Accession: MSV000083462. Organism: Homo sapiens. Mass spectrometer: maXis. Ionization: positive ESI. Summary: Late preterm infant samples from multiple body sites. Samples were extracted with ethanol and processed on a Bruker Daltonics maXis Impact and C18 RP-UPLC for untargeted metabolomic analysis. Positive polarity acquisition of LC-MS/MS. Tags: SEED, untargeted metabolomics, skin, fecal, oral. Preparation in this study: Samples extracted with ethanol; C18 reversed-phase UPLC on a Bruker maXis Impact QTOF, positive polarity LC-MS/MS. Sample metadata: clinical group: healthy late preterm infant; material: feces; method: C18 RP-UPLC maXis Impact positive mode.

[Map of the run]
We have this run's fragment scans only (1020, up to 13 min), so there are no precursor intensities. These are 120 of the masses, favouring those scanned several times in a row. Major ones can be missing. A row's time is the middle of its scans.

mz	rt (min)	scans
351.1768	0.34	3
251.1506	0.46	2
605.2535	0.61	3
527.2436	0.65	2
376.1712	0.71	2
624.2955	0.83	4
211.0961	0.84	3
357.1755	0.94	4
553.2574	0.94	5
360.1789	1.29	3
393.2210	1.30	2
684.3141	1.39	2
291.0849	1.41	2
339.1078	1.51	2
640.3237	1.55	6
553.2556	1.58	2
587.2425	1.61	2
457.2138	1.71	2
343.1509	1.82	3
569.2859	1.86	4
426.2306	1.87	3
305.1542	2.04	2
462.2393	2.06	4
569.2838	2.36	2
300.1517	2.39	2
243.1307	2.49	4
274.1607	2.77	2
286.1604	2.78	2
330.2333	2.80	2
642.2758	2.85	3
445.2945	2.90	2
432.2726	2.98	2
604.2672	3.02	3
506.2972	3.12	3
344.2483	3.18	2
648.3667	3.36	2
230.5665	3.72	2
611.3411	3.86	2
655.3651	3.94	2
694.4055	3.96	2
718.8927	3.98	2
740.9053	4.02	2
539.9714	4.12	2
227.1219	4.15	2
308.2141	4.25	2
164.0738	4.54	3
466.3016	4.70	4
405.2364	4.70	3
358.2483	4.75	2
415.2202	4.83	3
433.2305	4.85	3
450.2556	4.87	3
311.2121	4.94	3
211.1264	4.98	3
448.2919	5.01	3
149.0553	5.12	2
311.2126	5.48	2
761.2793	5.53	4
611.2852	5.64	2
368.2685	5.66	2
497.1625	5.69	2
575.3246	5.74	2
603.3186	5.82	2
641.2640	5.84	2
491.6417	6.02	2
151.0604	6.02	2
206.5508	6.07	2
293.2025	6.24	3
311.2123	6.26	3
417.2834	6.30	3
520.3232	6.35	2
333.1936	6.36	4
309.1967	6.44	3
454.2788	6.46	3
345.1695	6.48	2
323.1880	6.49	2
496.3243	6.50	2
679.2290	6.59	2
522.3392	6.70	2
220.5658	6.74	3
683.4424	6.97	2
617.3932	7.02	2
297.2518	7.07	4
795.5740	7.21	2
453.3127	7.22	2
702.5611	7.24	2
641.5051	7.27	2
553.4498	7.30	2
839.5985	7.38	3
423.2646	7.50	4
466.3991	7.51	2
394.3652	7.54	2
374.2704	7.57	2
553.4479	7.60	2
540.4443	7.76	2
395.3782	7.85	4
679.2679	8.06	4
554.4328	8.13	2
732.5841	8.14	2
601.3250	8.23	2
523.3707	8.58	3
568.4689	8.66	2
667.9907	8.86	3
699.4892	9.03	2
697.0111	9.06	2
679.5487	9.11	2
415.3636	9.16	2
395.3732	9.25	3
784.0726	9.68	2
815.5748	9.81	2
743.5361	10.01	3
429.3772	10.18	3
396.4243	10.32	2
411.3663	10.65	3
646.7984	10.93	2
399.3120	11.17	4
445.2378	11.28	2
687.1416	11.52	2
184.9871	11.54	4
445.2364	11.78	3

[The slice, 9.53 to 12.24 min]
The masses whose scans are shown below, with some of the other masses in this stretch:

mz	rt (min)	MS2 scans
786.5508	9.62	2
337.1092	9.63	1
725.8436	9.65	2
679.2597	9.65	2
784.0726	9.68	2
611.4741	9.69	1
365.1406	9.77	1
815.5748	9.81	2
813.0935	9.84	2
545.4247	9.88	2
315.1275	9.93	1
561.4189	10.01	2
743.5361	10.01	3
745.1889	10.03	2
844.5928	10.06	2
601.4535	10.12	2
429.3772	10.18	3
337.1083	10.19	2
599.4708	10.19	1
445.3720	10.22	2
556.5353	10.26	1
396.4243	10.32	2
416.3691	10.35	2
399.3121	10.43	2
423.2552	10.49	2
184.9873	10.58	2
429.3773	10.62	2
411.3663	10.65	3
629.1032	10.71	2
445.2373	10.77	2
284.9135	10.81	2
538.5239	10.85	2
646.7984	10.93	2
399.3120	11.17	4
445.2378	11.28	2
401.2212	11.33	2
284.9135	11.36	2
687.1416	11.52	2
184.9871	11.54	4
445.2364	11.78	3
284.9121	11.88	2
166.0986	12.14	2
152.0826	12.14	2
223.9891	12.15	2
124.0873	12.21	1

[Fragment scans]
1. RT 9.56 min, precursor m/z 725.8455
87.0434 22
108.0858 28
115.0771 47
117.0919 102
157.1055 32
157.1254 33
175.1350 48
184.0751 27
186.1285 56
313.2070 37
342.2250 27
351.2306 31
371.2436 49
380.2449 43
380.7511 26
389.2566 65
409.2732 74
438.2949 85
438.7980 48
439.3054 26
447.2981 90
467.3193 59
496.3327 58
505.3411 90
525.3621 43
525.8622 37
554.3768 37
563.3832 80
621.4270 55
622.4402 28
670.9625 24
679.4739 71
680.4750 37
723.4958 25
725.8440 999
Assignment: Low-mass fragments fit 115.0771 C6H11O2+, 87.0434 C4H7O2+.

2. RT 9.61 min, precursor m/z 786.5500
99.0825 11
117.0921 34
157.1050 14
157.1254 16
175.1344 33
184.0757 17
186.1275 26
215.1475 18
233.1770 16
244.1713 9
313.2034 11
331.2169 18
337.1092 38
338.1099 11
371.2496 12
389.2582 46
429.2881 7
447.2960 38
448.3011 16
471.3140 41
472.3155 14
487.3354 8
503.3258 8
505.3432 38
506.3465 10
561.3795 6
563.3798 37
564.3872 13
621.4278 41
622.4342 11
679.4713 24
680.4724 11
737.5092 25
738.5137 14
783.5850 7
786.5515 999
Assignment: Tentatively the lipid PC O-36:6 (C44H78NO7P, [M+Na]+). This ion alone may not settle the call.
Fragment ions: 786.5515: C44H78NNaO7P+ precursor | 738.5137: C43H74NNaO5P+ (loss of CH4O2) | 622.4342: C37H62NNaO3P+ (loss of C7H16O4) | 244.1713: C16H22NO+ | 233.1770: C12H25O4+ | 175.1344: C9H19O3+ | 117.0921: C6H13O2+ | 99.0825: C6H11O+

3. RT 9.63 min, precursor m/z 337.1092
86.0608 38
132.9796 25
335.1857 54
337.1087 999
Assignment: Tentative composition C18H18NaO5+. This scan alone may not settle the call.

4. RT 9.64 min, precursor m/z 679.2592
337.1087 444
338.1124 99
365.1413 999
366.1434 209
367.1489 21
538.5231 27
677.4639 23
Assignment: Formula candidates: C33H43O15+ 0.31.

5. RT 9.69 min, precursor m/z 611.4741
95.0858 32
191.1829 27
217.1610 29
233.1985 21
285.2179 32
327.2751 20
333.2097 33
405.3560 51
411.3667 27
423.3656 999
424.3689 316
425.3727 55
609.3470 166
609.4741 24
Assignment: Likely formula C39H62O5 ([M+H]+, ion C39H63O5+). Class: Prenol lipids.
Fragment ions: 423.3656: C30H47O+ (loss of C9H16O4)

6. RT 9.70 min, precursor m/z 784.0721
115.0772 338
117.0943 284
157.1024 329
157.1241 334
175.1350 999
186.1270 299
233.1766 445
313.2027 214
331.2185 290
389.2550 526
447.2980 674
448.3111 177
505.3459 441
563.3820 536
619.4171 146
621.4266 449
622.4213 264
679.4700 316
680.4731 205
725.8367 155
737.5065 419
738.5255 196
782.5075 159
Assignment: Low-mass fragments fit 157.1241 C9H17O2+, 115.0772 C6H11O2+.

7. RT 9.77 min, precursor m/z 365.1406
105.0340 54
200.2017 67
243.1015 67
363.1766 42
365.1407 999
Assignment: Tentative composition C20H22NaO5+. This scan alone may not settle the call.
Fragment ions: 365.1407: C20H22NaO5+ precursor | 105.0340: C7H5O+

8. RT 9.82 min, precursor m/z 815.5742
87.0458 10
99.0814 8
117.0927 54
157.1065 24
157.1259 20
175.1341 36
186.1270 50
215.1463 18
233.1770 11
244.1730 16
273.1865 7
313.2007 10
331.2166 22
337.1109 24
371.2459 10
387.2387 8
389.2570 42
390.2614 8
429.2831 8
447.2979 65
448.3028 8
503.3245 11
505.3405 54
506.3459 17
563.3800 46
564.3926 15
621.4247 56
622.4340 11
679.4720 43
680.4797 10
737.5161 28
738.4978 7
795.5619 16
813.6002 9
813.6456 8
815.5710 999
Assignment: Mass differences fit HF to 795.5619. Low-mass fragments fit 87.0458 C4H7O2+.

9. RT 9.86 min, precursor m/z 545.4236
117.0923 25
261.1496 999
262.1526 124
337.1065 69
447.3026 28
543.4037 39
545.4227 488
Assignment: Likely formula C32H58O5 ([M+Na]+, ion C32H58NaO5+).
Candidates for C32H58O5 [M+Na]+, with the chance of each: CCCCCCCCCCCCCCCCCC(=O)OC1CCC(C)C23OC(C)C(CC(O)C12C)C3O (in silico) (0.04) | CCCCCCCCCCCCCCCCCC(=O)OC1CCC(O)C2CC(=O)OC(C)CCCCC12 (in silico) (0.03) | CCCCCCCCCCCCCCCCCOC1OC2OC3(C)CCC4C(C)CCC(C1C)C24OO3 (in silico) (0.03) | not listed (0.90)

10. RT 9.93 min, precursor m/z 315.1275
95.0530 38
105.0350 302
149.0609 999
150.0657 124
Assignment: Likely Diethylene glycol dibenzoate, O=C(OCCOCCOC(=O)c1ccccc1)c1ccccc1 or a close isomer (C18H18O5, [M+H]+).
Candidates for C18H18O5 [M+H]+, with the chance of each: Diethylene glycol dibenzoate, O=C(OCCOCCOC(=O)c1ccccc1)c1ccccc1 (0.45) | not listed (0.55)
Fragment ions: 149.0609: C9H9O2+ (loss of C9H10O3) | 105.0350: C7H5O+

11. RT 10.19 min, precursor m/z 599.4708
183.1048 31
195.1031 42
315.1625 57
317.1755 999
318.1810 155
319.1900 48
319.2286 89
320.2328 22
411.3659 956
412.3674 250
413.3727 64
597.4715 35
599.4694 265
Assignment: Likely formula C38H62O5 ([M+H]+, ion C38H63O5+).
Candidates for C38H62O5 [M+H]+, with the chance of each: CCC(CCC(C)C1CCC2C3C(=O)C=C4CC(OC(=O)CCCCCCCC(=O)O)CCC4(C)C3CCC12C)C(C)C (in silico) (0.15) | not listed (0.85)
Fragment ions: 599.4694: C38H63O5+ precursor | 411.3659: C29H47O+ (loss of C9H16O4) | 319.2286: C20H31O3+ | 319.1900: C19H27O4+ | 317.1755: C19H25O4+ | 315.1625: C19H23O4+ | 195.1031: C11H15O3+

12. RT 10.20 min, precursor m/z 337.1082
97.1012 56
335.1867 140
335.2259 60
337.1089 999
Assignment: Tentative composition C18H18NaO5+. This scan alone may not settle the call.

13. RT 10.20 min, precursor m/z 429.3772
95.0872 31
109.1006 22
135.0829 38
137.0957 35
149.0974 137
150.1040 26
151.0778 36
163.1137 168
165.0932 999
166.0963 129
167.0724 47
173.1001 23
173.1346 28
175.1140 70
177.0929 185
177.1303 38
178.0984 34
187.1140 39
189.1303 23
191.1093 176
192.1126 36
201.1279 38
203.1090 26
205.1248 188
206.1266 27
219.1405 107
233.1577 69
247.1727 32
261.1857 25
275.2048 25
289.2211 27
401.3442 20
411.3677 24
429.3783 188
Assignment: Ion formula C29H49O2+; adduct and structure open. Class: Prenol lipids. This scan alone may not settle the call.
Fragment ions: 429.3783: C29H49O2+ precursor | 219.1405: C14H19O2+ | 205.1248: C13H17O2+ | 191.1093: C12H15O2+ | 177.0929: C11H13O2+ | 175.1140: C12H15O+ | 165.0932: C10H13O2+ | 163.1137: C11H15O+ | 149.0974: C10H13O+

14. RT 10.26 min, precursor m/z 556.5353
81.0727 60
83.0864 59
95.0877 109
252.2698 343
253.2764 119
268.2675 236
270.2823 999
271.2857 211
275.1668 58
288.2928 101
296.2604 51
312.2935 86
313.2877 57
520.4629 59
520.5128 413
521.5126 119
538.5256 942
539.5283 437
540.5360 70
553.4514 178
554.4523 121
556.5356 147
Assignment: Likely formula C34H69NO4 ([M+H]+, ion C34H70NO4+). Class: Sphingolipids.
Fragment ions: 556.5356: C34H70NO4+ precursor | 538.5256: C34H68NO3+ (loss of H2O) | 520.5128: C34H66NO2+ (loss of 2 H2O) | 312.2935: C19H38NO2+ | 296.2604: C18H34NO2+ | 288.2928: C17H38NO2+ | 270.2823: C17H36NO+ | 252.2698: C17H34N+ | 83.0864: C6H11+

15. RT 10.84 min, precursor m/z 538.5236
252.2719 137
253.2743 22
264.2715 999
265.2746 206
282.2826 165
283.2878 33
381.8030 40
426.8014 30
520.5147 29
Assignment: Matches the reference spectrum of Cer 18:1;O2/16:0: C34H67NO3, ion [M+H]+. Double-bond positions are not determined. Class: ceramide.
Fragment ions: 520.5147: C34H66NO2+ (loss of H2O) | 282.2826: C18H36NO+ | 264.2715: C18H34N+ | 252.2719: C17H34N+

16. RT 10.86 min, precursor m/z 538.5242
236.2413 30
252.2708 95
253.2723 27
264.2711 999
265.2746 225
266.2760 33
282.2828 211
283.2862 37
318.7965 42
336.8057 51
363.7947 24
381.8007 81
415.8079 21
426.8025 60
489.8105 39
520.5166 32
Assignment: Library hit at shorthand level: Cer 18:1;O2/16:0 | C34H67NO3 | [M+H]+. Double-bond positions are not determined. Class: ceramide.
Fragment ions: 282.2828: C18H36NO+ | 264.2711: C18H34N+ | 252.2708: C17H34N+

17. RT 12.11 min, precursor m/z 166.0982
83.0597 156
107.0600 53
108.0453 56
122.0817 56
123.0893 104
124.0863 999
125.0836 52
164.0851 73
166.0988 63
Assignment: Likely formula C8H11N3O ([M+H]+, ion C8H12N3O+).
Fragment ions: 166.0988: C8H12N3O+ precursor | 124.0863: C6H10N3+ (loss of C2H2O) | 108.0453: C6H6NO+ (loss of C2H6N2) | 107.0600: C6H7N2+ (loss of C2H5NO) | 83.0597: C4H7N2+ (loss of C4H5NO)

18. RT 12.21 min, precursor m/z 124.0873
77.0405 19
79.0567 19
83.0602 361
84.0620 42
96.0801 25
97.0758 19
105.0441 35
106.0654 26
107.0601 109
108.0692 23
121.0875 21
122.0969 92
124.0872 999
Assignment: Ion formula C6H10N3+; adduct and structure open. Class: Diazines.
Fragment ions: 124.0872: C6H10N3+ precursor | 107.0601: C6H7N2+ (loss of NH3) | 97.0758: C5H9N2+ (loss of HCN) | 83.0602: C4H7N2+ (loss of C2H3N)

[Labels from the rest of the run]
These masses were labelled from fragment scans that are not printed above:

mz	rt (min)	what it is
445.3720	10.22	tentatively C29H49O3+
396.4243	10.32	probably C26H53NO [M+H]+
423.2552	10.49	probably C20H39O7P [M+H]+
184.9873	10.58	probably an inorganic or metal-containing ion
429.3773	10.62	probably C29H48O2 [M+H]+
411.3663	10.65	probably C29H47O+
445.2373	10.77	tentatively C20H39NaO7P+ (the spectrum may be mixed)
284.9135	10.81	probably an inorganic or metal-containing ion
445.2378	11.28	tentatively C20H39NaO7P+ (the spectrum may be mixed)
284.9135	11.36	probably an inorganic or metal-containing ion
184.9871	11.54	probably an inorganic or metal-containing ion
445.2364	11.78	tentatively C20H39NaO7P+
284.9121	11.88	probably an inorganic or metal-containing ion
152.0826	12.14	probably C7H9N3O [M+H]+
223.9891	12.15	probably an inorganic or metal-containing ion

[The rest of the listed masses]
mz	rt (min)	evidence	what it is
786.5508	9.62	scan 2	tentatively PC O-36:6, C44H78NO7P [M+Na]+
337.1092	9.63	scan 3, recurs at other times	tentatively C18H18NaO5+ (perhaps background, or a peak's tail)
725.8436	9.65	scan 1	unknown
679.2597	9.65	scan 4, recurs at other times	unknown (perhaps background, or a peak's tail)
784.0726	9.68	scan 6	unknown
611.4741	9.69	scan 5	probably C39H62O5 [M+H]+
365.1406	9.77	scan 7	tentatively C20H22NaO5+
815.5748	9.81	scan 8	unknown
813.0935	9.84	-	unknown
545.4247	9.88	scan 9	probably C32H58O5 [M+Na]+
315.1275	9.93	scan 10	likely Diethylene glycol dibenzoate or an isomer, C18H18O5 [M+H]+, usually a lab contaminant
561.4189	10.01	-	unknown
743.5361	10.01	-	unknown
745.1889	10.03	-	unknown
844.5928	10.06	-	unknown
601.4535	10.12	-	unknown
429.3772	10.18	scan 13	probably C29H49O2+
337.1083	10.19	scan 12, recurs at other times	tentatively C18H18NaO5+ (perhaps background, or a peak's tail)
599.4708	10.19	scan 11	probably C38H62O5 [M+H]+
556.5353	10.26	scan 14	probably C34H69NO4 [M+H]+
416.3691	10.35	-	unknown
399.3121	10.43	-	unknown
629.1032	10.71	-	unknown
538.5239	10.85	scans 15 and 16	putatively Cer 18:1;O2/16:0, C34H67NO3 [M+H]+
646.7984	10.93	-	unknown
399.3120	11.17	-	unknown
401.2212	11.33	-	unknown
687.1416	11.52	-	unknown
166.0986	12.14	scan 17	probably C8H11N3O [M+H]+
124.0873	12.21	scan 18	C6H10N3+